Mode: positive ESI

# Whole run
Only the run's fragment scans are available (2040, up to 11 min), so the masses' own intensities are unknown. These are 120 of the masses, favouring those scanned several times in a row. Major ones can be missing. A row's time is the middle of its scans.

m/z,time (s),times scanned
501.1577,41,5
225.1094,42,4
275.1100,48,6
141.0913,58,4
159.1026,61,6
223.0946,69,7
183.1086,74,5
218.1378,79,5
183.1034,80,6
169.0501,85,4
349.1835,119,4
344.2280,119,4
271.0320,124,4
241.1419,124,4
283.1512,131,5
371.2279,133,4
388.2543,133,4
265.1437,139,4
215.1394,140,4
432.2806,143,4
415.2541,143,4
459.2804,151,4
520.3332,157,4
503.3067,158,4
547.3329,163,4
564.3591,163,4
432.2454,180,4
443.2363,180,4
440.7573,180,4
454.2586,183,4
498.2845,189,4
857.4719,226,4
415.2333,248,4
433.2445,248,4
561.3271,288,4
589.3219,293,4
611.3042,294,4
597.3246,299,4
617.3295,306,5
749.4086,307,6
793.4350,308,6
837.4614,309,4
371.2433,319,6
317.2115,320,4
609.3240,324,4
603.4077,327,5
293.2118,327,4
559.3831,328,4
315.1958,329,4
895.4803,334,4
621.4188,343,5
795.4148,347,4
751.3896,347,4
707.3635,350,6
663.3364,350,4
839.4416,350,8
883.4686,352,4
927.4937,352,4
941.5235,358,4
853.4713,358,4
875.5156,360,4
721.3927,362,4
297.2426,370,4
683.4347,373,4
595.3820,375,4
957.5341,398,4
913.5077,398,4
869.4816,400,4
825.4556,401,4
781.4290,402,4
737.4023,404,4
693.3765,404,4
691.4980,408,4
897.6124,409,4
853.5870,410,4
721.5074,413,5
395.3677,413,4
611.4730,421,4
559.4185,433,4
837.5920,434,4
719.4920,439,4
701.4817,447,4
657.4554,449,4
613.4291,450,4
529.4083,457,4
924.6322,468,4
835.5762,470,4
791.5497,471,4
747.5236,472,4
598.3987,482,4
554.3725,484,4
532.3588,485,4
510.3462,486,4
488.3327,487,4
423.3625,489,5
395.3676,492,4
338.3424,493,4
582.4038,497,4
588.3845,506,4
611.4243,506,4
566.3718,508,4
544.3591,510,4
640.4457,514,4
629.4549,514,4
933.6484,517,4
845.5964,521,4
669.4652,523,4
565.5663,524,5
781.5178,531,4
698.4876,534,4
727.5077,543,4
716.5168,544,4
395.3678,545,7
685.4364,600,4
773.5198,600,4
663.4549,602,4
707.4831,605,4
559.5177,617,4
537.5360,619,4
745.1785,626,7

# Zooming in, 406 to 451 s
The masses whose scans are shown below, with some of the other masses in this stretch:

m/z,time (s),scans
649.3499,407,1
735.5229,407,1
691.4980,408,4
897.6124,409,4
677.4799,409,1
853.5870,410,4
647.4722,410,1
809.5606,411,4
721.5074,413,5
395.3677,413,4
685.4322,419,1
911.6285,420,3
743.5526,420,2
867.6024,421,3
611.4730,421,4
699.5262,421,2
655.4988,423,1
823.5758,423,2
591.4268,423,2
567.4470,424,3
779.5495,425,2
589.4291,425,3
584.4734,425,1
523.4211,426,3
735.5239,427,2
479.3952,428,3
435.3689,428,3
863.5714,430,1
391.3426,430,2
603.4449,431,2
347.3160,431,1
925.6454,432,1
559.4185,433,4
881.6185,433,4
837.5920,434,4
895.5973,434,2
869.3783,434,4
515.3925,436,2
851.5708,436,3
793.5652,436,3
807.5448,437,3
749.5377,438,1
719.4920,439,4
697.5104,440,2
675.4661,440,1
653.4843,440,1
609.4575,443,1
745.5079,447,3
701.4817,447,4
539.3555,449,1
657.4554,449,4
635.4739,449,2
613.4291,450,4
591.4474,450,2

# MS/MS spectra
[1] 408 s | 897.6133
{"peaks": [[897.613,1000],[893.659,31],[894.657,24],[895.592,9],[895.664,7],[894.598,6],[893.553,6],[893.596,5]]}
Best ion formula, uncertain: C44H90NaO16+. This ion alone may not settle the call.

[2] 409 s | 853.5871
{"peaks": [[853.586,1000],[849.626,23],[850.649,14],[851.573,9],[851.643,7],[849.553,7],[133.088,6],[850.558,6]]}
Best ion formula, uncertain: C42H86NaO15+. This ion alone may not settle the call.

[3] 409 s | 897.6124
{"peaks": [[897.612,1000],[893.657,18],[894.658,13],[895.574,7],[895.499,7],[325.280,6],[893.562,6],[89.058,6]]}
Best ion formula, uncertain: C44H90NaO16+. This ion alone may not settle the call.

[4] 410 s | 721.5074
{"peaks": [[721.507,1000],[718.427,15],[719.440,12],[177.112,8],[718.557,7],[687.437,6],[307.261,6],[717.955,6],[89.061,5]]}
Best ion formula, uncertain: C36H74NaO12+. This ion alone may not settle the call.

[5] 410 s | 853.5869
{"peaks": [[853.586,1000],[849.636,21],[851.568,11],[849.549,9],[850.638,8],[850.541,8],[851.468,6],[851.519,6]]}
Best ion formula, uncertain: C42H86NaO15+. This ion alone may not settle the call.

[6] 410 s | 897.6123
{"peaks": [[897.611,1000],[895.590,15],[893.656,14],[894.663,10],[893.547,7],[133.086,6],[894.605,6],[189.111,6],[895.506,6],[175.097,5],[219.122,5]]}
Best ion formula, uncertain: C44H90NaO16+. This ion alone may not settle the call.

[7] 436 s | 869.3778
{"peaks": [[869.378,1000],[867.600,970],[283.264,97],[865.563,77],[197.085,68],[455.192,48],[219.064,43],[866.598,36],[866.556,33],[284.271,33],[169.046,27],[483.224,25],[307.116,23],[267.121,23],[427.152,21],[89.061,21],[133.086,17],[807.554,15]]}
Ion formula C40H62NaO19+; adduct and structure open.

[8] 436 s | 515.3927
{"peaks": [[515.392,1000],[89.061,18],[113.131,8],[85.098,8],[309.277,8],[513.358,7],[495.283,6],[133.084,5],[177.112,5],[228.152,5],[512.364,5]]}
Best ion formula, uncertain: C27H56NaO7+. This scan alone may not settle the call.

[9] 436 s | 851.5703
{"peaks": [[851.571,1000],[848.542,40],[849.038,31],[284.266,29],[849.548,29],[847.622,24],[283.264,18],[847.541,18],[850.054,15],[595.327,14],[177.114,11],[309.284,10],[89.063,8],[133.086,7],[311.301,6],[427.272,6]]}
Best ion formula, uncertain: C42H84NaO15+. This ion alone may not settle the call.

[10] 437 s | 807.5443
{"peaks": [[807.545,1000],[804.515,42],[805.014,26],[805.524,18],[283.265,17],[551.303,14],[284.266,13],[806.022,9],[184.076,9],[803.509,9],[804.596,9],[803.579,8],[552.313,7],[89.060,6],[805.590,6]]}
Best ion formula, uncertain: C40H80NaO14+. This ion alone may not settle the call.

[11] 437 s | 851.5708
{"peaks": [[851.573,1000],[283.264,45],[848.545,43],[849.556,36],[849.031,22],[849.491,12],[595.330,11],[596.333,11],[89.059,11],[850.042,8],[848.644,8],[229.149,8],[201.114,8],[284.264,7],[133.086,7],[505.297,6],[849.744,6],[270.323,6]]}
Best ion formula, uncertain: C42H84NaO15+. This ion alone may not settle the call.

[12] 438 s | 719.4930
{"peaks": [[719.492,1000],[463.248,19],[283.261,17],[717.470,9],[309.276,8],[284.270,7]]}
Best ion formula, uncertain: C36H72NaO12+. This scan alone may not settle the call.

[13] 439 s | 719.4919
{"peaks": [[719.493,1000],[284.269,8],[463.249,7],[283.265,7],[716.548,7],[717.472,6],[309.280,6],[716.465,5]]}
Best ion formula, uncertain: C36H72NaO12+. This scan alone may not settle the call.

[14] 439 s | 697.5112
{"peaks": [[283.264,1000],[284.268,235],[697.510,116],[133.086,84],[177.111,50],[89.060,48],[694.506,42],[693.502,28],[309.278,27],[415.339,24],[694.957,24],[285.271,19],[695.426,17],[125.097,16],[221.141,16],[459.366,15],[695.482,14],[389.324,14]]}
Best ion formula, uncertain: C36H73O12+. This ion alone may not settle the call.

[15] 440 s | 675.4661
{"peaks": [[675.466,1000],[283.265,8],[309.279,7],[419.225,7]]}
Likely formula C34H68O11 ([M+Na]+, ion C34H68NaO11+). This scan alone may not settle the call.
Peaks:
  m/z 309.279 C20H37O2+
  m/z 419.225 C18H36NaO9+
  m/z 675.466 precursor
Candidates for C34H68O11 [M+Na]+, with the chance of each:
  CCCCCCCCCCCCCCCC(=O)OCCOCCOCCOCCOCCOCCOCCOCCOCCO 0.35
  something else 0.65

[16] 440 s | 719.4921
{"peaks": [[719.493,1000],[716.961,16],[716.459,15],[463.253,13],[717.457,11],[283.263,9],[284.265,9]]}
Best ion formula, uncertain: C36H72NaO12+.

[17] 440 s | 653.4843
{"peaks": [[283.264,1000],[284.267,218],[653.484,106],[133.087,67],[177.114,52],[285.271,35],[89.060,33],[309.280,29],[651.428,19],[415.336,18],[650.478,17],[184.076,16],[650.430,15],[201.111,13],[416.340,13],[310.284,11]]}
Comes out with scan 15, and the two masses fit one molecule, C34H68O11, as [M+Na]+ there and [M+H]+ here. So this ion is probably C34H69O11+.

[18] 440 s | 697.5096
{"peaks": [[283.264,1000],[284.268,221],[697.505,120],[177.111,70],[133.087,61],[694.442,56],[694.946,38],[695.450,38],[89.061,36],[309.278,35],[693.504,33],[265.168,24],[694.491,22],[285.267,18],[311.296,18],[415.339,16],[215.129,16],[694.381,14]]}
Best ion formula, uncertain: C36H73O12+. This ion alone may not settle the call.
Peaks:
  m/z 177.111 C8H17O4+
  m/z 283.264 C18H35O2+
  m/z 697.505 precursor

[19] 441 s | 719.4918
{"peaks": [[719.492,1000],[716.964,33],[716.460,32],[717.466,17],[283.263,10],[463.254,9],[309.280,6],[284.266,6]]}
Best ion formula, uncertain: C36H72NaO12+.

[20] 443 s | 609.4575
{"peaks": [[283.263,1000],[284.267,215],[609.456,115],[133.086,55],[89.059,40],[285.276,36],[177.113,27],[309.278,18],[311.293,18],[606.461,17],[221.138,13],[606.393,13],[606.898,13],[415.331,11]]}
Likely CCCCCCCCCCCCCCCC(=O)OCCOCCOCCOCCOCCOCCOCCOCCO or a close isomer (C32H64O10, [M+H]+).
Peaks:
  m/z 283.263 C18H35O2+
  m/z 609.456 precursor

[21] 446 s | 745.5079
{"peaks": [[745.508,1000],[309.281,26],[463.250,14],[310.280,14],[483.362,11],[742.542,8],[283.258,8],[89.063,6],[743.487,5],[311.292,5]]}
Best ion formula, uncertain: C38H74NaO12+. This scan alone may not settle the call.

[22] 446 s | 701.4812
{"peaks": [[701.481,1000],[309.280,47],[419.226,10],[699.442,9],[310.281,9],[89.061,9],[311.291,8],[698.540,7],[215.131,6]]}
Best ion formula, uncertain: C36H70NaO11+. This scan alone may not settle the call.
Peaks:
  m/z 309.280 C20H37O2+
  m/z 419.226 C20H35O9+
  m/z 701.481 precursor
Candidates for C36H70O11 [M+Na]+, with the chance of each:
  CCCCCCCCC=CCCCCCCCC(=O)OCCOCCOCCOCCOCCOCCOCCOCCOCCO 0.31
  something else 0.69

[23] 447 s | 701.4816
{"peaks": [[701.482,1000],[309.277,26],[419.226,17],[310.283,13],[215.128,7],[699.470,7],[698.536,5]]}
[M+Na]+ of C36H70O11; a weak lead is CCCCCCCCC=CCCCCCCCC(=O)OCCOCCOCCOCCOCCOCCOCCOCCOCCO or something close to it.
Peaks:
  m/z 215.128 C11H19O4+
  m/z 309.277 C18H38NaO2+
  m/z 701.482 precursor

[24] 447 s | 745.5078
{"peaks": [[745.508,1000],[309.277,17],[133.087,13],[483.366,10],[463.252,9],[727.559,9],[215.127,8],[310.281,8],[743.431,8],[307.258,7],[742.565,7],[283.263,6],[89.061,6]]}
Best ion formula, uncertain: C38H74NaO12+.

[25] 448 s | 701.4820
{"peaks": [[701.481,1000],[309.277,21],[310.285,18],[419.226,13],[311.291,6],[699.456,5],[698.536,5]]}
[M+Na]+ of C36H70O11; a weak lead is CCCCCCCCC=CCCCCCCCC(=O)OCCOCCOCCOCCOCCOCCOCCOCCOCCO or something close to it.

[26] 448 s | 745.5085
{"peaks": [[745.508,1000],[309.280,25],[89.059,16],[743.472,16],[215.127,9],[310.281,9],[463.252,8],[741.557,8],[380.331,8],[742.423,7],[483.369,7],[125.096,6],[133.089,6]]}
Best ion formula, uncertain: C38H74NaO12+. This scan alone may not settle the call.
Peaks:
  m/z 89.059 C4H9O2+
  m/z 125.096 C8H13O+
  m/z 215.127 C11H19O4+
  m/z 309.280 C20H37O2+
  m/z 483.369 C28H51O6+
  m/z 745.508 precursor
Candidates for C38H74O12 [M+Na]+, with the chance of each:
  CCCCCCCCC=CCCCCCCCC(=O)OCCOCCOCCOCCOCCOCCOCCOCCOCCOCCO (in silico) 0.12
  something else 0.88

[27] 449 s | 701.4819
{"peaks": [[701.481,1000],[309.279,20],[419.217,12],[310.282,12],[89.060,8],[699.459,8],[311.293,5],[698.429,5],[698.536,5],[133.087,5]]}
Best ion formula, uncertain: C36H70NaO11+.

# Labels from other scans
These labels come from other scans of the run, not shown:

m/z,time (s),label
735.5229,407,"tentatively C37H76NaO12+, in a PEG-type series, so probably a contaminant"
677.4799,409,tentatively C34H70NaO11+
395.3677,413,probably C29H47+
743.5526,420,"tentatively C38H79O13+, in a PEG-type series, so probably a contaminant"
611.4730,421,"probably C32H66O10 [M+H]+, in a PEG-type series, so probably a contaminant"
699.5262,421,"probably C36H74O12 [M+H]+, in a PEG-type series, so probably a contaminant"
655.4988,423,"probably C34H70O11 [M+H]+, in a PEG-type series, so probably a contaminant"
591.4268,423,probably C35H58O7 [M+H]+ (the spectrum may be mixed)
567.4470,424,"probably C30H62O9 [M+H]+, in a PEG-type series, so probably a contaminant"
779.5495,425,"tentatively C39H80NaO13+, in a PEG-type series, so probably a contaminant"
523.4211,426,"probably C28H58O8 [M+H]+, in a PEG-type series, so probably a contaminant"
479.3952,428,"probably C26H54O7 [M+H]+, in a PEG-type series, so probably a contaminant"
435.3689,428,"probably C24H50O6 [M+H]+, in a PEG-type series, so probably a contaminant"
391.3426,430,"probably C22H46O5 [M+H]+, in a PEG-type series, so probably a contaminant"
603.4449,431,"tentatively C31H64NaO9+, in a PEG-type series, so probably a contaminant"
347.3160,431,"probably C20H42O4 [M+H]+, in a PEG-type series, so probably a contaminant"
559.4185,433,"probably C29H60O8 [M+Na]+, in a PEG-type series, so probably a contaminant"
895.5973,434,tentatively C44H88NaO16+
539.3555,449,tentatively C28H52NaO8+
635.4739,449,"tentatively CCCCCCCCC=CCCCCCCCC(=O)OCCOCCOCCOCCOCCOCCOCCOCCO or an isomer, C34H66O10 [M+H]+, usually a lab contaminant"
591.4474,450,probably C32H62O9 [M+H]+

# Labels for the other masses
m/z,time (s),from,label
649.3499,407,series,"likely a PEG-type polymer or detergent, one of a series 44.026 Da apart in neutral mass"
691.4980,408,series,"likely a PEG-type polymer or detergent, one of a series 44.026 Da apart in neutral mass"
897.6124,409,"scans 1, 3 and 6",tentatively C44H90NaO16+
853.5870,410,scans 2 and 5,tentatively C42H86NaO15+
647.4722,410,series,"likely a PEG-type polymer or detergent, one of a series 44.026 Da apart in neutral mass"
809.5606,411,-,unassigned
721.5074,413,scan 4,tentatively C36H74NaO12+
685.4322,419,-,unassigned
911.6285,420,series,"likely a PEG-type polymer or detergent, one of a series 44.026 Da apart in neutral mass"
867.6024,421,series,"likely a PEG-type polymer or detergent, one of a series 44.026 Da apart in neutral mass"
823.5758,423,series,"likely a PEG-type polymer or detergent, one of a series 44.026 Da apart in neutral mass"
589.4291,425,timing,"probably [M+Na]+ of the molecule that gives 567.4470 (C30H62O9), in a PEG-type series, so probably a contaminant"
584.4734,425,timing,"probably [M+NH4]+ of the molecule that gives 567.4470 (C30H62O9), in a PEG-type series, so probably a contaminant"
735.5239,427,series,"likely a PEG-type polymer or detergent, one of a series 44.026 Da apart in neutral mass"
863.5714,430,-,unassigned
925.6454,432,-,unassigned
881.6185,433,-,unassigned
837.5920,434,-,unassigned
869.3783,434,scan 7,probably C40H62NaO19+
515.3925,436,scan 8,"tentatively C27H56NaO7+, in a PEG-type series, so probably a contaminant"
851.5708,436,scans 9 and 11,tentatively C42H84NaO15+
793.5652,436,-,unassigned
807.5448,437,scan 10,tentatively C40H80NaO14+
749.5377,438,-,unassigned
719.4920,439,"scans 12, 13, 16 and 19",tentatively C36H72NaO12+
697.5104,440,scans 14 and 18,tentatively C36H73O12+
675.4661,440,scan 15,probably C34H68O11 [M+Na]+
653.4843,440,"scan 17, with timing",probably [M+H]+ of the molecule that gives 675.4661 (C34H68O11)
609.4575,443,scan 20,"likely CCCCCCCCCCCCCCCC(=O)OCCOCCOCCOCCOCCOCCOCCOCCO or an isomer, C32H64O10 [M+H]+, usually a lab contaminant"
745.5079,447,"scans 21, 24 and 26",tentatively C38H74NaO12+
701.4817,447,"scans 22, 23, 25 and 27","tentatively CCCCCCCCC=CCCCCCCCC(=O)OCCOCCOCCOCCOCCOCCOCCOCCOCCO or an isomer, C36H70O11 [M+Na]+, usually a lab contaminant"
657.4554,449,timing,"probably [M+Na]+ of the molecule that gives 635.4739 (C34H66O10), usually a lab contaminant"
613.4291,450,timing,probably [M+Na]+ of the molecule that gives 591.4474 (C32H62O9)

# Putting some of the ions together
- At 424 s, 3 masses probably come from one molecule, C30H62O9, in a PEG-type series, so probably a contaminant: 567.4470 [M+H]+, 589.4291 [M+Na]+ and 584.4734 [M+NH4]+.
- At 440 s, 2 masses probably come from one molecule, C34H68O11: 675.4661 [M+Na]+ and 653.4843 [M+H]+.
- At 449 s, 2 masses probably come from one molecule, tentatively CCCCCCCCC=CCCCCCCCC(=O)OCCOCCOCCOCCOCCOCCOCCOCCO or an isomer (C34H66O10), usually a lab contaminant: 635.4739 [M+H]+ and 657.4554 [M+Na]+.
- At 450 s, 2 masses probably come from one molecule, C32H62O9: 591.4474 [M+H]+ and 613.4291 [M+Na]+.